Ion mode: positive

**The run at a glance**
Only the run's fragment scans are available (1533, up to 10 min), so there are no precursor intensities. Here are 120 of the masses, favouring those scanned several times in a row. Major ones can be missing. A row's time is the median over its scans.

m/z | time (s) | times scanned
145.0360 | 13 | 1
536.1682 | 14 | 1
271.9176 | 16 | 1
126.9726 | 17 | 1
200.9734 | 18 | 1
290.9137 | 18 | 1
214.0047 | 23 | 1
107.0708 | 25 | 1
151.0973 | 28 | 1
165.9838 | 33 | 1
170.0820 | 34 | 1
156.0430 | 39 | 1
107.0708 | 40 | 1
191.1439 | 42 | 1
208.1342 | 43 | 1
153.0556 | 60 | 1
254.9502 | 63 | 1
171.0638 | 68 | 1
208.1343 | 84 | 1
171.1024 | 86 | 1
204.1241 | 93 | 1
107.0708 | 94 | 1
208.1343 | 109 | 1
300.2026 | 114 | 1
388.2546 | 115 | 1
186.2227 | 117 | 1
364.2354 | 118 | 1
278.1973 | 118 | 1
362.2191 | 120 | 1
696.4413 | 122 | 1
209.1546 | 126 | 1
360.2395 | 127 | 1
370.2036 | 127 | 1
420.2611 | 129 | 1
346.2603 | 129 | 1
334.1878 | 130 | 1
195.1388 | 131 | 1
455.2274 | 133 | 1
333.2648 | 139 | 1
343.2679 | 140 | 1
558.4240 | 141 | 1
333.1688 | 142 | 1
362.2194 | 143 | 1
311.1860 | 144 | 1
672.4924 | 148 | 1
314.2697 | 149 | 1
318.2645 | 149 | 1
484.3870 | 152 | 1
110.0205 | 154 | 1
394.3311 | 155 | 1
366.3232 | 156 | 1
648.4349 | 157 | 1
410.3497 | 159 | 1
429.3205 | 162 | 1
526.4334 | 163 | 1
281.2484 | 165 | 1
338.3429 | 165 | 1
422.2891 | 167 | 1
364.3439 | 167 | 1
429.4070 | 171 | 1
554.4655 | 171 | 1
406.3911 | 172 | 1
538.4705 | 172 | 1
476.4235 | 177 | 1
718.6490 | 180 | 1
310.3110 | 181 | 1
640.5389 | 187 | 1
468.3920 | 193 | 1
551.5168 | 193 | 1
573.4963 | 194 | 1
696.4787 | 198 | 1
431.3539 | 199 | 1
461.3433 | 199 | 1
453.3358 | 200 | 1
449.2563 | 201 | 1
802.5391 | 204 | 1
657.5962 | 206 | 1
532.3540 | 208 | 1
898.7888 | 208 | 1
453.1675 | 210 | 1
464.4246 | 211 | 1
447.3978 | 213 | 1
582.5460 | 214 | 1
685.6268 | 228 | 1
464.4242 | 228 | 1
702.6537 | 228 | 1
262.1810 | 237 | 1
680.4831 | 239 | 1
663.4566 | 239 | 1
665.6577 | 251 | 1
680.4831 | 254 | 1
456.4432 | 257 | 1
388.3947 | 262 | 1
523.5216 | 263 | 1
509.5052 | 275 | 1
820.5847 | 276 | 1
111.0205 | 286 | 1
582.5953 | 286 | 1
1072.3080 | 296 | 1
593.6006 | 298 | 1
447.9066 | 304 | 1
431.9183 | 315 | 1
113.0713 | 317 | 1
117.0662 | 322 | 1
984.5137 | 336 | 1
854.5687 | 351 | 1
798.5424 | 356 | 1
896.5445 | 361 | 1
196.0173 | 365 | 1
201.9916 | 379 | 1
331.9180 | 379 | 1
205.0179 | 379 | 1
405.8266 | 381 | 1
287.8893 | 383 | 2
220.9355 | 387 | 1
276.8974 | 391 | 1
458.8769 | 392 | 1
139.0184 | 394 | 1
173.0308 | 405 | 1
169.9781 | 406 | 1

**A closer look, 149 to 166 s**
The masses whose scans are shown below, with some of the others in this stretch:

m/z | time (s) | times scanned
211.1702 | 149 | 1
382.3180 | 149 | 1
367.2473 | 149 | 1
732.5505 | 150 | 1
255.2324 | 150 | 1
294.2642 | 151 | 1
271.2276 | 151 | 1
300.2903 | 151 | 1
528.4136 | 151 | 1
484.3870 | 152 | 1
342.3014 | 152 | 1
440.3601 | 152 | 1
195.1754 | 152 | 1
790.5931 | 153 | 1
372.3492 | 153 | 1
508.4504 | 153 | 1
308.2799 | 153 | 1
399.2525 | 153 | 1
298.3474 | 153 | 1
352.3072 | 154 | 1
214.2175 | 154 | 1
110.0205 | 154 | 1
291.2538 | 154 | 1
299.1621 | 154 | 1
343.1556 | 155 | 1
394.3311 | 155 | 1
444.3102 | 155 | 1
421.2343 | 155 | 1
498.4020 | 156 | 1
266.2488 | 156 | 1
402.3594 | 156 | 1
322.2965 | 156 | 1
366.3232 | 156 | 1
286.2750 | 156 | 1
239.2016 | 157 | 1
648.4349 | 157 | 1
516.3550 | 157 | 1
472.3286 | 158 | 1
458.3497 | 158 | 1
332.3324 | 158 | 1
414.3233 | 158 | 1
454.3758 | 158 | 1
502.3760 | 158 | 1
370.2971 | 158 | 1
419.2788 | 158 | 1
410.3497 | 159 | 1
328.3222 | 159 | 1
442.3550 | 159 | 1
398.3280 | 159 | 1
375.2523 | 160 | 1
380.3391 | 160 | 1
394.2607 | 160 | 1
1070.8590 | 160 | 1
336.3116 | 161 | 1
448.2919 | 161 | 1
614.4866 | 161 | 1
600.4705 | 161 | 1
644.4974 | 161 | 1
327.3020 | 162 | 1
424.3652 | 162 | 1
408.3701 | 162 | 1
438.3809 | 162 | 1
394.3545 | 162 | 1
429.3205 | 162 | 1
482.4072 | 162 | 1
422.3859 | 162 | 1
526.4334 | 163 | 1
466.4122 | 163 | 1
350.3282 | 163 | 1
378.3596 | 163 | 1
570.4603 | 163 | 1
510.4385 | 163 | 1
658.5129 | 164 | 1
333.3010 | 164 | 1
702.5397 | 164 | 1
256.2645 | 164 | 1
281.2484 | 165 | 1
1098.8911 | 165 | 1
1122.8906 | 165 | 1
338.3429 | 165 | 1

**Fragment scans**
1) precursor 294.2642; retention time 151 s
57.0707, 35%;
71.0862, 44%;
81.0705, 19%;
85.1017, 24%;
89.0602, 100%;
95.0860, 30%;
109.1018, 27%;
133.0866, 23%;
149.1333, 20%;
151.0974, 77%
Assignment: Ion C15H36NO4+, likely [M+NH4]+ of C15H32O4; structure open. (p = 0.90). Class: Organooxygen compounds.
Ranked candidates for C15H32O4 [M+NH4]+: 2-[2-(2-nonoxyethoxy)ethoxy]ethanol, CCCCCCCCCOCCOCCOCCO: 52% | 2-[2-[2-(7-methyloctoxy)ethoxy]ethoxy]ethanol, CC(C)CCCCCCOCCOCCOCCO: 3% | none of these: 45%

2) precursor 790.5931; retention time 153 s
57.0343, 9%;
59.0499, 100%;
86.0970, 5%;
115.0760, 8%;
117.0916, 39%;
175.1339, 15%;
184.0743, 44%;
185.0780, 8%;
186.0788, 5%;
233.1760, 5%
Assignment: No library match. No formula scored well. Low-mass fragments fit 117.0916 C6H13O2+, 115.0760 C6H11O2+, 86.0970 C5H12N+, 59.0499 C3H7O+, 57.0343 C3H5O+.

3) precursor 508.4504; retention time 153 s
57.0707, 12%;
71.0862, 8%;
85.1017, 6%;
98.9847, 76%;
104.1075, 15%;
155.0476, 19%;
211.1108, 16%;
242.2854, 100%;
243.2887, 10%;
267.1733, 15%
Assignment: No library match. Candidate ion formulas, none certain: C28H63NO4P+ 0.11. Low-mass fragments fit 104.1075 C5H14NO+, 85.1017 C6H13+, 71.0862 C5H11+, 57.0707 C4H9+.

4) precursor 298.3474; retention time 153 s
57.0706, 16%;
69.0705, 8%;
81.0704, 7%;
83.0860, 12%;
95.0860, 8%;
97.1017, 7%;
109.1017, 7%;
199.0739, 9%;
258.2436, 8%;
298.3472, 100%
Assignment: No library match. No formula scored well. Low-mass fragments fit 97.1017 C7H13+, 95.0860 C7H11+, 83.0860 C6H11+, 69.0705 C5H9+, 57.0706 C4H9+.

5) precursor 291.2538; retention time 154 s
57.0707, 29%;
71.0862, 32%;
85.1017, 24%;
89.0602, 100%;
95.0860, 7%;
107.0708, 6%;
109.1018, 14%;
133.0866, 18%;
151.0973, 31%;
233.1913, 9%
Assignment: Tentatively 2-[2-(2-decoxyethoxy)ethoxy]ethanol, CCCCCCCCCCOCCOCCOCCO or a related isomer (C16H34O4, [M+H]+). (p = 0.52) Class: Organooxygen compounds.

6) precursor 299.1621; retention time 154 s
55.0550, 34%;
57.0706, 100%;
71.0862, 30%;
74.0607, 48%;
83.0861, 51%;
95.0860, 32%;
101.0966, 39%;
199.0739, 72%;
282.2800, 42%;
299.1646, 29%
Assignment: [M+H]+ of C12H27O6P; probably Bis(2-butoxyethyl) hydrogen phosphate, CCCCOCCOP(=O)(O)OCCOCCCC or a near isomer. (p = 0.81). Class: Organic phosphoric acids and derivatives.
Ranked candidates for C12H27O6P [M+H]+: Bis(2-butoxyethyl) hydrogen phosphate, CCCCOCCOP(=O)(O)OCCOCCCC: 38% | bis[2-(2-methylpropoxy)ethyl] hydrogen phosphate, CC(C)COCCOP(=O)(O)OCCOCC(C)C: 5% | none of these: 57%

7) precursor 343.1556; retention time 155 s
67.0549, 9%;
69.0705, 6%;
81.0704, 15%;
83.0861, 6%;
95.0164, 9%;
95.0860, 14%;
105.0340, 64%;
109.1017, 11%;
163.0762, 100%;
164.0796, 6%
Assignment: [M+H]+ of C20H22O5; best candidate, uncertain: Di(propylene glycol) dibenzoate, CC(COCC(C)OC(=O)c1ccccc1)OC(=O)c1ccccc1. (p = 0.57). Class: Benzene and substituted derivatives.
Ranked candidates for C20H22O5 [M+H]+: Di(propylene glycol) dibenzoate, CC(COCC(C)OC(=O)c1ccccc1)OC(=O)c1ccccc1: 57% | 2-(2-benzoyloxypropoxy)propyl benzoate, CC(COC(=O)c1ccccc1)OCC(C)OC(=O)c1ccccc1: 11% | 3-(3-benzoyloxypropoxy)propyl benzoate, O=C(OCCCOCCCOC(=O)c1ccccc1)c1ccccc1: 10% | 2-(1-benzoyloxypropan-2-yloxy)propyl benzoate, CC(COC(=O)c1ccccc1)OC(C)COC(=O)c1ccccc1: 9% | none of these: 13%

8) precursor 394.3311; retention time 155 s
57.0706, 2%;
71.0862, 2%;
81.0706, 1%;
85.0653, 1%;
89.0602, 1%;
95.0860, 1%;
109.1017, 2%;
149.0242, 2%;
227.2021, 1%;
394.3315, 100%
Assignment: Composition C22H45NNaO3+; not identified further. Another ion of the same compound would help confirm this. (p = 0.96)

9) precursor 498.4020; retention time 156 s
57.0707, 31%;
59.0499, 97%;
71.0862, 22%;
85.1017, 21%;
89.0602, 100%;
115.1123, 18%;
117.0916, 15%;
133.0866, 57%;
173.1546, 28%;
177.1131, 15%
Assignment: Ion C25H56NO8+, likely [M+NH4]+ of C25H52O8; structure open. (p = 0.98). Class: Organooxygen compounds.
Ranked candidates for C25H52O8 [M+NH4]+: CCCCCCCCCCCOCCOCCOCCOCCOCCOCCOCCO: 43% | CCCCCCCCCCOCC(C)OCCOCCOCCOCCOCCOCCO: 4% | none of these: 53%

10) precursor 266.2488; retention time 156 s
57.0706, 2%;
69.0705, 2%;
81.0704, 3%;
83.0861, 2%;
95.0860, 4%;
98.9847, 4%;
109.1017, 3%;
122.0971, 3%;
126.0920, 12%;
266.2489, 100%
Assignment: Composition C17H32NO+; not identified further. (p = 0.98)

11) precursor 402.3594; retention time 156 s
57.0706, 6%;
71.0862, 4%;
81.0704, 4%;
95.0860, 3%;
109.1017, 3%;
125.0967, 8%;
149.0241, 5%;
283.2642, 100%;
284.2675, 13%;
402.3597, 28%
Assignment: Composition C23H48NO4+; not identified further. (p = 0.99).
Ranked candidates for C23H48NO4 [M]+: 2-hexadecanoyloxyethyl-bis(2-hydroxyethyl)-methylazanium, CCCCCCCCCCCCCCCC(=O)OCC[N+](C)(CCO)CCO: 37% | none of these: 63%

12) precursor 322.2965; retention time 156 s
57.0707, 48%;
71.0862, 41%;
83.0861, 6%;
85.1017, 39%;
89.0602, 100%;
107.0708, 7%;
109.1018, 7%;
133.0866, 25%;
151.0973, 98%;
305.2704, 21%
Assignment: Ion C17H40NO4+, likely [M+NH4]+ of C17H36O4; structure open. (p = 0.97).
Ranked candidates for C17H36O4 [M+NH4]+: 2-[2-(2-undecoxyethoxy)ethoxy]ethanol, CCCCCCCCCCCOCCOCCOCCO: 55% | none of these: 45%

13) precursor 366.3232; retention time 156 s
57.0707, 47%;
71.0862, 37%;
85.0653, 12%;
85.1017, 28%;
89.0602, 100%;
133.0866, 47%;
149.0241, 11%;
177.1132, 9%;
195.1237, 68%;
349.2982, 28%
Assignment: Tentatively 2-[2-[2-(2-undecoxyethoxy)ethoxy]ethoxy]ethanol, CCCCCCCCCCCOCCOCCOCCOCCO or a related isomer (C19H40O5, [M+NH4]+). (p = 0.52). Class: Organooxygen compounds.
Ranked candidates for C19H40O5 [M+NH4]+: 2-[2-[2-(2-undecoxyethoxy)ethoxy]ethoxy]ethanol, CCCCCCCCCCCOCCOCCOCCOCCO: 31% | 2-[2-[2-[2-(9-methyldecoxy)ethoxy]ethoxy]ethoxy]ethanol, CC(C)CCCCCCCCOCCOCCOCCOCCO: 4% | none of these: 65%

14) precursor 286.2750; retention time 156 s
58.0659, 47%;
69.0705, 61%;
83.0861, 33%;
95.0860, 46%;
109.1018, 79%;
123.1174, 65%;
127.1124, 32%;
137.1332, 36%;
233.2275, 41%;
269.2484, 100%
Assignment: Composition C17H36NO2+; not identified further. (p = 1.00)

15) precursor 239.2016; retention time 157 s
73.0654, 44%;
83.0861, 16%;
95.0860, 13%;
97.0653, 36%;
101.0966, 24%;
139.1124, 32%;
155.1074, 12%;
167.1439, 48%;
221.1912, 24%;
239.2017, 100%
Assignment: Composition C15H27O2+; not identified further. (p = 1.00)

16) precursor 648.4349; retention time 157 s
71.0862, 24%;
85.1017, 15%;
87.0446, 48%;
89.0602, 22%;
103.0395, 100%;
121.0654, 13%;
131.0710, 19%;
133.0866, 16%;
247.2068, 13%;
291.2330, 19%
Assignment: Level 3: related to the [M+NH4]+ ion of Nonoxynol-9, CCCCCCCCCc1ccc(OCCOCCOCCOCCOCCOCCOCCOCCOCCO)cc1, with +O -H2 (+13.9793 Da). Likely C33H58O11, observed as [M+NH4]+. Suggests CH2 oxidized to a carbonyl. The scaffold is a hypothesis.

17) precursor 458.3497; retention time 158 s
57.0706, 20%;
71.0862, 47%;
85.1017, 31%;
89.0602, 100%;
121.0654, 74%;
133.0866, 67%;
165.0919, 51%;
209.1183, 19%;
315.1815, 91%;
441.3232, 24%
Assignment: Ion C25H48NO6+, likely [M+NH4]+ of C25H44O6; structure open. (p = 0.99). Class: Benzene and substituted derivatives.
Ranked candidates for C25H44O6 [M+NH4]+: CCCCCCC(C)(C)c1ccc(OCCOCCOCCOCCOCCO)cc1: 28% | CCCCCCCCCc1ccc(OCCOCCOCCOCCOCCO)cc1: 14% | none of these: 58%

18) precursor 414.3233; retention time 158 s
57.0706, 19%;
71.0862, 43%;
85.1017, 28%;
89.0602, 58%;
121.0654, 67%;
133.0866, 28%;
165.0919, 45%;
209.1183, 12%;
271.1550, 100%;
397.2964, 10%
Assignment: Tentatively nonoxynol 4, CCCCCCCCCc1ccc(OCCOCCOCCOCCO)cc1 or a related isomer (C23H40O5, [M+NH4]+). (p = 0.51)

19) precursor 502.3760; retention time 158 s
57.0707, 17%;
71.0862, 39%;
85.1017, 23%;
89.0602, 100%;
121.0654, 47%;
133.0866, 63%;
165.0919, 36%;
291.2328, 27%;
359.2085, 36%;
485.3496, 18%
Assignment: Composition C27H52NO7+; not identified further. (p = 1.00) Class: Benzene and substituted derivatives.

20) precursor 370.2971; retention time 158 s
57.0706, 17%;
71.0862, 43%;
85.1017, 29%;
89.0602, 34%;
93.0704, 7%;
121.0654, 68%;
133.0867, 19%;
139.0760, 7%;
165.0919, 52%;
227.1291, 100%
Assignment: Ion C21H40NO4+, likely [M+NH4]+ of C21H36O4; structure open. (p = 0.96). Class: Phenol ethers.
Ranked candidates for C21H36O4 [M+NH4]+: CCCCCCC(C)(C)c1ccc(OCCOCCOCCO)cc1: 29% | none of these: 71%

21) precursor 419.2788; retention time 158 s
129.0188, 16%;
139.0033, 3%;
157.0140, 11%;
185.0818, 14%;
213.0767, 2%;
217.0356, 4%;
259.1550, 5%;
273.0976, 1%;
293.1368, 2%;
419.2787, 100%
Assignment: Elutes with scan 18, and the two masses fit one molecule, C23H40O5, as [M+NH4]+ there and [M+Na]+ here. Going by this scan only: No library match. Candidate ion formulas, none certain: C23H40NaO5+ 0.18.

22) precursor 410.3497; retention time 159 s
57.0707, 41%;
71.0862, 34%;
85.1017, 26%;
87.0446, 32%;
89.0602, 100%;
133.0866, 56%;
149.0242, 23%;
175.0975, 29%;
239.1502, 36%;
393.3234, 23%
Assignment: Tentatively 2-[2-[2-[2-(2-undecoxyethoxy)ethoxy]ethoxy]ethoxy]ethanol, CCCCCCCCCCCOCCOCCOCCOCCOCCO or a related isomer (C21H44O6, [M+NH4]+). (p = 0.52). Class: Organooxygen compounds.
Ranked candidates for C21H44O6 [M+NH4]+: 2-[2-[2-[2-(2-undecoxyethoxy)ethoxy]ethoxy]ethoxy]ethanol, CCCCCCCCCCCOCCOCCOCCOCCOCCO: 33% | CC(C)CCCCCCCCOCCOCCOCCOCCOCCO: 6% | CCCCCCCC(C)CCOCCOCCOCCOCCOCCO: 5% | CCC(C)CCCCCCCOCCOCCOCCOCCOCCO: 5% | none of these: 51%

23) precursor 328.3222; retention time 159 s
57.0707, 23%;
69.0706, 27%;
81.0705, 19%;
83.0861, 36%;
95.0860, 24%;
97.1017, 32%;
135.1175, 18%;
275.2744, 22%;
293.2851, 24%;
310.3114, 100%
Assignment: Composition C20H42NO2+; not identified further. (p = 0.99)

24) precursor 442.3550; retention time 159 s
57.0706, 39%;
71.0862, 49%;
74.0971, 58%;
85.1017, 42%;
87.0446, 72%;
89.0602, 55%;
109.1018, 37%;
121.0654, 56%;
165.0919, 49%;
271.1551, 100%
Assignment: Ion formula probably C25H48NO5+. (p = 0.89)

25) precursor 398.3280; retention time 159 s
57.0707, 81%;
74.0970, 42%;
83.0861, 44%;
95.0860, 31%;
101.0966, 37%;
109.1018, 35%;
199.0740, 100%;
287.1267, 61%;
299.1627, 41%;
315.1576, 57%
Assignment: Ion formula probably C23H44NO4+. (p = 0.65)

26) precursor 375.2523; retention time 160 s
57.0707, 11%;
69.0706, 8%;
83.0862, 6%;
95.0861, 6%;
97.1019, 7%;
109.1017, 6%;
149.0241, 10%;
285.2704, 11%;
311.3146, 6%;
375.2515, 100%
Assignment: Appears at about the same time as scan 20, and together they fit one molecule, C21H36O4, as [M+NH4]+ there and [M+Na]+ here. Going by this scan only: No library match. No formula scored well. Low-mass fragments fit 109.1017 C8H13+, 97.1019 C7H13+, 95.0861 C7H11+, 69.0706 C5H9+, 57.0707 C4H9+.

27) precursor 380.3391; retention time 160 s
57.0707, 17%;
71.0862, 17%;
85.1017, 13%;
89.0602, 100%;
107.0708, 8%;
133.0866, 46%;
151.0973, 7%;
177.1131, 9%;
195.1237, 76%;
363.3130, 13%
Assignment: 3,6,9,12-Tetraoxatetracosan-1-ol, CCCCCCCCCCCCOCCOCCOCCOCCO or a close isomer (C20H42O5, [M+NH4]+). (p = 0.97). Class: Organooxygen compounds.
Ranked candidates for C20H42O5 [M+NH4]+: 3,6,9,12-Tetraoxatetracosan-1-ol, CCCCCCCCCCCCOCCOCCOCCOCCO: 40% | 2-[2-[2-[2-(5-methylundecoxy)ethoxy]ethoxy]ethoxy]ethanol, CCCCCCC(C)CCCCOCCOCCOCCOCCO: 5% | none of these: 55%

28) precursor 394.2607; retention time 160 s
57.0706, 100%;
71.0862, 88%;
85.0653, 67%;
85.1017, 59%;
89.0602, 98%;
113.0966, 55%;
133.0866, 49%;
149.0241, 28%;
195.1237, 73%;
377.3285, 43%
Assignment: Ion C22H36NO5+, likely [M+NH4]+ of C22H32O5; structure open. (p = 0.81)

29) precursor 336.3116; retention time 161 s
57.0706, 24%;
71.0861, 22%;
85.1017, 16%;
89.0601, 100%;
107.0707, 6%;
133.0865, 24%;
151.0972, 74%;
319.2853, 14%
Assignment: Triethylene Glycol Monododecyl Ether, CCCCCCCCCCCCOCCOCCOCCO or a close isomer (C18H38O4, [M+NH4]+). (p = 0.93). Class: Organooxygen compounds.
Ranked candidates for C18H38O4 [M+NH4]+: Triethylene Glycol Monododecyl Ether, CCCCCCCCCCCCOCCOCCOCCO: 35% | 2-[2-[2-(10-methylundecoxy)ethoxy]ethoxy]ethanol, CC(C)CCCCCCCCCOCCOCCOCCO: 6% | 2-[2-[2-(3-methylundecoxy)ethoxy]ethoxy]ethanol, CCCCCCCCC(C)CCOCCOCCOCCO: 5% | 2-[2-[2-(9-methylundecoxy)ethoxy]ethoxy]ethanol, CCC(C)CCCCCCCCOCCOCCOCCO: 4% | 2-[2-[2-(5-methylundecoxy)ethoxy]ethoxy]ethanol, CCCCCCC(C)CCCCOCCOCCOCCO: 3% | none of these: 47%

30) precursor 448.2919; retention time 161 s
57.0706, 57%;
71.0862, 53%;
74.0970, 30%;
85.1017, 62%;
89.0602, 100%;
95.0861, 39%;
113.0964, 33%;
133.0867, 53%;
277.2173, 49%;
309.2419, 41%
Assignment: Composition C22H42NO8+; not identified further. (p = 0.98)

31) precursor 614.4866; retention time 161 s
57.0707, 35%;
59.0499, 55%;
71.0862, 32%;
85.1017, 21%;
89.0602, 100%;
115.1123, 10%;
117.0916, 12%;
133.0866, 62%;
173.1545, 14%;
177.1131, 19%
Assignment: Tentatively CCCCCCCCCCCCCOCCOCCOCCOCCOCCOCCOCCOCCOCCO or a related isomer (C31H64O10, [M+NH4]+). (p = 0.52). Class: Organooxygen compounds.
Ranked candidates for C31H64O10 [M+NH4]+: CCCCCCCCCCCCCOCCOCCOCCOCCOCCOCCOCCOCCOCCO: 9% | CCCCCCCCCCOCC(C)OCC(C)OCC(C)OCCOCCOCCOCCOCCOCCO: 7% | CCCCCCCOCC(C)OCC(C)OCC(C)OCC(C)OCC(C)OCC(C)OCCOCCOCCO (in silico): 5% | none of these: 79%

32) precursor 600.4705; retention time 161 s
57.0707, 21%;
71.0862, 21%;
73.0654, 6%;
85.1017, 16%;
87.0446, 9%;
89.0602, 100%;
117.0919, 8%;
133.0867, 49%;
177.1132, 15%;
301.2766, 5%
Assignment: C30H62O10, seen as [M+NH4]+. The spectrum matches Polidocanol, CCCCCCCCCCCCOCCOCCOCCOCCOCCOCCOCCOCCOCCO (MSI level 2). Branching and double-bond position are not determined by this spectrum. (Organooxygen compounds)

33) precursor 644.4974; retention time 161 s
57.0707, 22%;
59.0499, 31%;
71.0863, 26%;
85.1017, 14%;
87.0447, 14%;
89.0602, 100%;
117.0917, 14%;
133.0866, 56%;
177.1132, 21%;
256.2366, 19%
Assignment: Tentatively CCCCCCCCCCCCOCCOCCOCCOCCOCCOCCOCCOCCOCCOCCO or a related isomer (C32H66O11, [M+NH4]+). (p = 0.52).
Ranked candidates for C32H66O11 [M+NH4]+: CCCCCCCCCCCCOCCOCCOCCOCCOCCOCCOCCOCCOCCOCCO: 32% | none of these: 68%

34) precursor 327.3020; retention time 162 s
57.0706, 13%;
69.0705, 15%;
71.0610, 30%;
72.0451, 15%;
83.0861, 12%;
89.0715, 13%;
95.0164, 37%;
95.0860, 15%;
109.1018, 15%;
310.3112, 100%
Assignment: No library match. No formula scored well. Low-mass fragments fit 109.1018 C8H13+, 95.0860 C7H11+, 72.0451 C3H6NO+, 71.0610 C3H7N2+, 69.0705 C5H9+.

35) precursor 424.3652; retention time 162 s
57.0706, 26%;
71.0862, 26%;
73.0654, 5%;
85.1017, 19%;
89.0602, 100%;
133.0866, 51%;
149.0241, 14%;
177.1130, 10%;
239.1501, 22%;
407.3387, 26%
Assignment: [M+NH4]+ of C22H46O6; probably Laureth-5, CCCCCCCCCCCCOCCOCCOCCOCCOCCO or a near isomer. (p = 0.79) Class: Organooxygen compounds.

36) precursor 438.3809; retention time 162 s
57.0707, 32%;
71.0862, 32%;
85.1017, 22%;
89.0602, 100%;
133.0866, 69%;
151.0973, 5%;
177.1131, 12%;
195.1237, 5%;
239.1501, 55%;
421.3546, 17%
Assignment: Ion C23H52NO6+, likely [M+NH4]+ of C23H48O6; structure open. (p = 0.90) Class: Organooxygen compounds.

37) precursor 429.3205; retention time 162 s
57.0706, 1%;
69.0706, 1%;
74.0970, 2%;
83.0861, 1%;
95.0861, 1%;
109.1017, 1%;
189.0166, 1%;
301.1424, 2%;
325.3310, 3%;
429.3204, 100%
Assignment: Elutes with scan 35, and together they fit one molecule, C22H46O6, as [M+NH4]+ there and [M+Na]+ here. That would make the ion C22H46NaO6+.

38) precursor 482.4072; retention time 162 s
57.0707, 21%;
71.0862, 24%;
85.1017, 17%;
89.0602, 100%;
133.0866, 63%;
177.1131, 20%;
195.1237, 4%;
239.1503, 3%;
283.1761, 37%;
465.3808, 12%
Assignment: Ion C25H56NO7+, likely [M+NH4]+ of C25H52O7; structure open. (p = 0.89). Class: Organooxygen compounds.
Ranked candidates for C25H52O7 [M+NH4]+: CCCCCCCCCCCCCOCCOCCOCCOCCOCCOCCO: 28% | CCCCCCCCCCCC(C)OCCOCCOCCOCCOCCOCCO (in silico): 6% | none of these: 66%

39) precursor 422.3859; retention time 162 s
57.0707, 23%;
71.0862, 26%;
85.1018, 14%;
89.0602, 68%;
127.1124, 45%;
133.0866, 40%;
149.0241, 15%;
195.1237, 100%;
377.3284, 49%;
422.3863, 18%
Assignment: Ion C23H52NO5+, likely [M+NH4]+ of C23H48O5; structure open. This scan alone may not settle the call. (p = 0.90)

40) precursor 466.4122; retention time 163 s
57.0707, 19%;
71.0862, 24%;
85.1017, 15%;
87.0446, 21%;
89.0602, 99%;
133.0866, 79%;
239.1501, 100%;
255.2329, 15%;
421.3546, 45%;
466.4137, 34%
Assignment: Ion C25H56NO6+, likely [M+NH4]+ of C25H52O6; structure open. (p = 0.93). Class: Organooxygen compounds.
Ranked candidates for C25H52O6 [M+NH4]+: CCCCCCCCCCCCCCCOCCOCCOCCOCCOCCO: 44% | none of these: 56%

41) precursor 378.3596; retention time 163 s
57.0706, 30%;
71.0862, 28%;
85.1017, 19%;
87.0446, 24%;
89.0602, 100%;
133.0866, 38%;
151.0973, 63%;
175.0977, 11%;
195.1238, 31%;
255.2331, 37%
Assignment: Ion C21H48NO4+, likely [M+NH4]+ of C21H44O4; structure open. (p = 0.88).
Ranked candidates for C21H44O4 [M+NH4]+: 2-[2-(2-pentadecoxyethoxy)ethoxy]ethanol, CCCCCCCCCCCCCCCOCCOCCOCCO: 51% | none of these: 49%

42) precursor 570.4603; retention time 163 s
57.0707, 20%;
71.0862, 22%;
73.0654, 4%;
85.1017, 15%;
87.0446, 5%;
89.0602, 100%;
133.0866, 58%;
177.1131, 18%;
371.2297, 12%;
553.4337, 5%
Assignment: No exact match. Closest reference: Polidocanol, CCCCCCCCCCCCOCCOCCOCCOCCOCCOCCOCCOCCOCCO ([M+NH4]+ 600.4681), shifted by -30.0106 (-CH2O). Likely C29H60O9, observed as [M+NH4]+. The formula is firmer than the structure.

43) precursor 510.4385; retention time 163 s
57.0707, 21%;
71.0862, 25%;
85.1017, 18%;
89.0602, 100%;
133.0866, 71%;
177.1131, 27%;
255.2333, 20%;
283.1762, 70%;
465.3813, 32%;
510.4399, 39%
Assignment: Ion C27H60NO7+, likely [M+NH4]+ of C27H56O7; structure open. (p = 0.95).
Ranked candidates for C27H56O7 [M+NH4]+: CCCCCCCCCCCCCCCOCCOCCOCCOCCOCCOCCO: 46% | none of these: 54%

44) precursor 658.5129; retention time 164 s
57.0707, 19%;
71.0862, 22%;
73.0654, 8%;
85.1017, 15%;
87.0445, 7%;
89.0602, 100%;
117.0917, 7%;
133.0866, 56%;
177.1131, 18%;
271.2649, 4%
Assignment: Tentatively C13-Alcohol-10-ethoxylate, CCCCCCCCCCCCCOCCOCCOCCOCCOCCOCCOCCOCCOCCOCCO or a related isomer (C33H68O11, [M+NH4]+). (p = 0.53). Class: Organooxygen compounds.
Ranked candidates for C33H68O11 [M+NH4]+: C13-Alcohol-10-ethoxylate, CCCCCCCCCCCCCOCCOCCOCCOCCOCCOCCOCCOCCOCCOCCO: 21% | CC(C)CCCCCCCCCCOCCOCCOCCOCCOCCOCCOCCOCCOCCOCCO: 4% | none of these: 75%

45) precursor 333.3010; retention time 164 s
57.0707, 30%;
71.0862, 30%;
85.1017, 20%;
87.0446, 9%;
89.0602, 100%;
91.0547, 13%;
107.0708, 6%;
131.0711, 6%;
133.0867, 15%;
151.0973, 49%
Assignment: Tentatively 2-[2-(2-tridecoxyethoxy)ethoxy]ethanol, CCCCCCCCCCCCCOCCOCCOCCO or a related isomer (C19H40O4, [M+H]+). (p = 0.63) Class: Organooxygen compounds.

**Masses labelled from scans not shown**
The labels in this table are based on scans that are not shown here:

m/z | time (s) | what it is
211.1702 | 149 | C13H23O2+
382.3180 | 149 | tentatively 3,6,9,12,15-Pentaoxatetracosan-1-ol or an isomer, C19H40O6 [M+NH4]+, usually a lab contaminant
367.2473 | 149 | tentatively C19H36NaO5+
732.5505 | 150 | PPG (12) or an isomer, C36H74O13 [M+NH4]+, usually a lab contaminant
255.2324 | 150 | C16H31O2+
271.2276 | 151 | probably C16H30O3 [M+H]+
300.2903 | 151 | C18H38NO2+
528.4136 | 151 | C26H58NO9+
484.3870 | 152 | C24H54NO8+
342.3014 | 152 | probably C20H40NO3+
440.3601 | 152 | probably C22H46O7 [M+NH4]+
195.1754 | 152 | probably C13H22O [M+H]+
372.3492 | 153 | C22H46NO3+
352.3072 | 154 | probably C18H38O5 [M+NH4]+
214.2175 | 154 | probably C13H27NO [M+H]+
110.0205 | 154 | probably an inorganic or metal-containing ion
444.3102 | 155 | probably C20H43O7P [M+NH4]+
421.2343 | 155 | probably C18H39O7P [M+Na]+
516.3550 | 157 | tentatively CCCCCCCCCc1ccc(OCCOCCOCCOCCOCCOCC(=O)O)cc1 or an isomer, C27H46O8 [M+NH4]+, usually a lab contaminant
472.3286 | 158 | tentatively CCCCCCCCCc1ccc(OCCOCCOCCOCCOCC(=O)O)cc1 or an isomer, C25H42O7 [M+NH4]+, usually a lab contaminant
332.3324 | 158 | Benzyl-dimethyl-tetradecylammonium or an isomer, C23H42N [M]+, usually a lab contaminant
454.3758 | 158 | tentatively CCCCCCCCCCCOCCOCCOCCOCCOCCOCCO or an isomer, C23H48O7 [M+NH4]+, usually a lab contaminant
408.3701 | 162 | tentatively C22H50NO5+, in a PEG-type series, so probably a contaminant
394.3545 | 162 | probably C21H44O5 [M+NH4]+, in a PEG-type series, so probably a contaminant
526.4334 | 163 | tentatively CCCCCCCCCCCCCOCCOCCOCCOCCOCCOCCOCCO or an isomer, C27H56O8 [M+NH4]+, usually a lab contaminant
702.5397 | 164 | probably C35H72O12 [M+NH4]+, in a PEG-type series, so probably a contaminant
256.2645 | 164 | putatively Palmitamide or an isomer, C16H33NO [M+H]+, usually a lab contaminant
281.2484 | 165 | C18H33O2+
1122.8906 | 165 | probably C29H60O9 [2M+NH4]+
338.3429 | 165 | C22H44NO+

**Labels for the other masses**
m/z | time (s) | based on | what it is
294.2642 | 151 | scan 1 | probably C15H32O4 [M+NH4]+
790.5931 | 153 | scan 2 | unassigned
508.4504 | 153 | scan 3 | unassigned
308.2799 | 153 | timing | probably [M+NH4]+ of the molecule that gives 291.2538 (tentatively 2-[2-(2-decoxyethoxy)ethoxy]ethanol or an isomer), usually a lab contaminant
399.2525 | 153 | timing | probably [M+H]+ of the molecule that gives 421.2343 (C18H39O7P)
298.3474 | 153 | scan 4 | unassigned
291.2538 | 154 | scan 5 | tentatively 2-[2-(2-decoxyethoxy)ethoxy]ethanol or an isomer, C16H34O4 [M+H]+, usually a lab contaminant
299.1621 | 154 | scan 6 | likely Bis(2-butoxyethyl) hydrogen phosphate or an isomer, C12H27O6P [M+H]+, usually a lab contaminant
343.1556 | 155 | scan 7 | tentatively Di(propylene glycol) dibenzoate, C20H22O5 [M+H]+, usually a lab contaminant
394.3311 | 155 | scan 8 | probably C22H45NNaO3+
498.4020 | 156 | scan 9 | probably C25H52O8 [M+NH4]+, in a PEG-type series, so probably a contaminant
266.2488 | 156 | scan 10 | C17H32NO+
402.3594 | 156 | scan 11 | C23H48NO4+
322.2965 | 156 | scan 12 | probably C17H36O4 [M+NH4]+, in a PEG-type series, so probably a contaminant
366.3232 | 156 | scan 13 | tentatively 2-[2-[2-(2-undecoxyethoxy)ethoxy]ethoxy]ethanol or an isomer, C19H40O5 [M+NH4]+, usually a lab contaminant
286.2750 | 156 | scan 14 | C17H36NO2+
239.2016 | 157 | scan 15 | C15H27O2+
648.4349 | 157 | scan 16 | probably C33H58O11 [M+NH4]+
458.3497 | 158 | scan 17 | probably C25H44O6 [M+NH4]+
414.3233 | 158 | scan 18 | tentatively nonoxynol 4 or an isomer, C23H40O5 [M+NH4]+, usually a lab contaminant
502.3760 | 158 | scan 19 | C27H52NO7+
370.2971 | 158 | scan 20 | probably C21H36O4 [M+NH4]+
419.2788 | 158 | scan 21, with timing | probably [M+Na]+ of the molecule that gives 414.3233 (tentatively nonoxynol 4 or an isomer), usually a lab contaminant
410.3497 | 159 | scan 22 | tentatively 2-[2-[2-[2-(2-undecoxyethoxy)ethoxy]ethoxy]ethoxy]ethanol or an isomer, C21H44O6 [M+NH4]+, usually a lab contaminant
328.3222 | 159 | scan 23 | C20H42NO2+
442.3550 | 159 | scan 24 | tentatively C25H48NO5+
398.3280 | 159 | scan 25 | tentatively C23H44NO4+
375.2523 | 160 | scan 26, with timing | probably [M+Na]+ of the molecule that gives 370.2971 (C21H36O4)
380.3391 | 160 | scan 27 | 3,6,9,12-Tetraoxatetracosan-1-ol or an isomer, C20H42O5 [M+NH4]+, usually a lab contaminant
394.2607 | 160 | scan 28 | probably C22H32O5 [M+NH4]+
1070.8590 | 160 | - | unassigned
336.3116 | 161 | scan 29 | Triethylene Glycol Monododecyl Ether or an isomer, C18H38O4 [M+NH4]+, usually a lab contaminant
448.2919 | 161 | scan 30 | C22H42NO8+
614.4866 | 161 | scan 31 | tentatively CCCCCCCCCCCCCOCCOCCOCCOCCOCCOCCOCCOCCOCCO or an isomer, C31H64O10 [M+NH4]+, usually a lab contaminant
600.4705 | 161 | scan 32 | putatively Polidocanol or an isomer, C30H62O10 [M+NH4]+, usually a lab contaminant
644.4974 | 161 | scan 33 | tentatively CCCCCCCCCCCCOCCOCCOCCOCCOCCOCCOCCOCCOCCOCCO or an isomer, C32H66O11 [M+NH4]+, usually a lab contaminant
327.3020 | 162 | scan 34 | unassigned
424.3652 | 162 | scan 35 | likely Laureth-5 or an isomer, C22H46O6 [M+NH4]+, usually a lab contaminant
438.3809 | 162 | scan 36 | probably C23H48O6 [M+NH4]+, in a PEG-type series, so probably a contaminant
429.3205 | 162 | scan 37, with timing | probably [M+Na]+ of the molecule that gives 424.3652 (likely Laureth-5 or an isomer), usually a lab contaminant
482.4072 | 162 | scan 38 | probably C25H52O7 [M+NH4]+, in a PEG-type series, so probably a contaminant
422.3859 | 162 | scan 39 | probably C23H48O5 [M+NH4]+, in a PEG-type series, so probably a contaminant
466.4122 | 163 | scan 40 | probably C25H52O6 [M+NH4]+, in a PEG-type series, so probably a contaminant
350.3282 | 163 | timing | probably [M+NH4]+ of the molecule that gives 333.3010 (tentatively 2-[2-(2-tridecoxyethoxy)ethoxy]ethanol or an isomer), usually a lab contaminant
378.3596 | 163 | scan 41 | probably C21H44O4 [M+NH4]+, in a PEG-type series, so probably a contaminant
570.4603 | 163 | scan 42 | probably C29H60O9 [M+NH4]+, in a PEG-type series, so probably a contaminant
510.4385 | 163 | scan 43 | probably C27H56O7 [M+NH4]+, in a PEG-type series, so probably a contaminant
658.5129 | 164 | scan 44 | tentatively C13-Alcohol-10-ethoxylate or an isomer, C33H68O11 [M+NH4]+, usually a lab contaminant
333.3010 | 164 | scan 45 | tentatively 2-[2-(2-tridecoxyethoxy)ethoxy]ethanol or an isomer, C19H40O4 [M+H]+, usually a lab contaminant
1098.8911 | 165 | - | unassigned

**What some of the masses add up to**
- At 154 s, 2 masses probably come from one molecule, tentatively 2-[2-(2-decoxyethoxy)ethoxy]ethanol or an isomer (C16H34O4), usually a lab contaminant: 291.2538 [M+H]+ and 308.2799 [M+NH4]+.
- At 155 s, 2 masses probably come from one molecule, C18H39O7P: 421.2343 [M+Na]+ and 399.2525 [M+H]+.
- At 158 s, 2 masses probably come from one molecule, tentatively nonoxynol 4 or an isomer (C23H40O5), usually a lab contaminant: 414.3233 [M+NH4]+ and 419.2788 [M+Na]+.
- At 158 s, 2 masses probably come from one molecule, C21H36O4: 370.2971 [M+NH4]+ and 375.2523 [M+Na]+.
- At 162 s, 2 masses probably come from one molecule, likely Laureth-5 or an isomer (C22H46O6), usually a lab contaminant: 424.3652 [M+NH4]+ and 429.3205 [M+Na]+.
- At 164 s, 2 masses probably come from one molecule, tentatively 2-[2-(2-tridecoxyethoxy)ethoxy]ethanol or an isomer (C19H40O4), usually a lab contaminant: 333.3010 [M+H]+ and 350.3282 [M+NH4]+.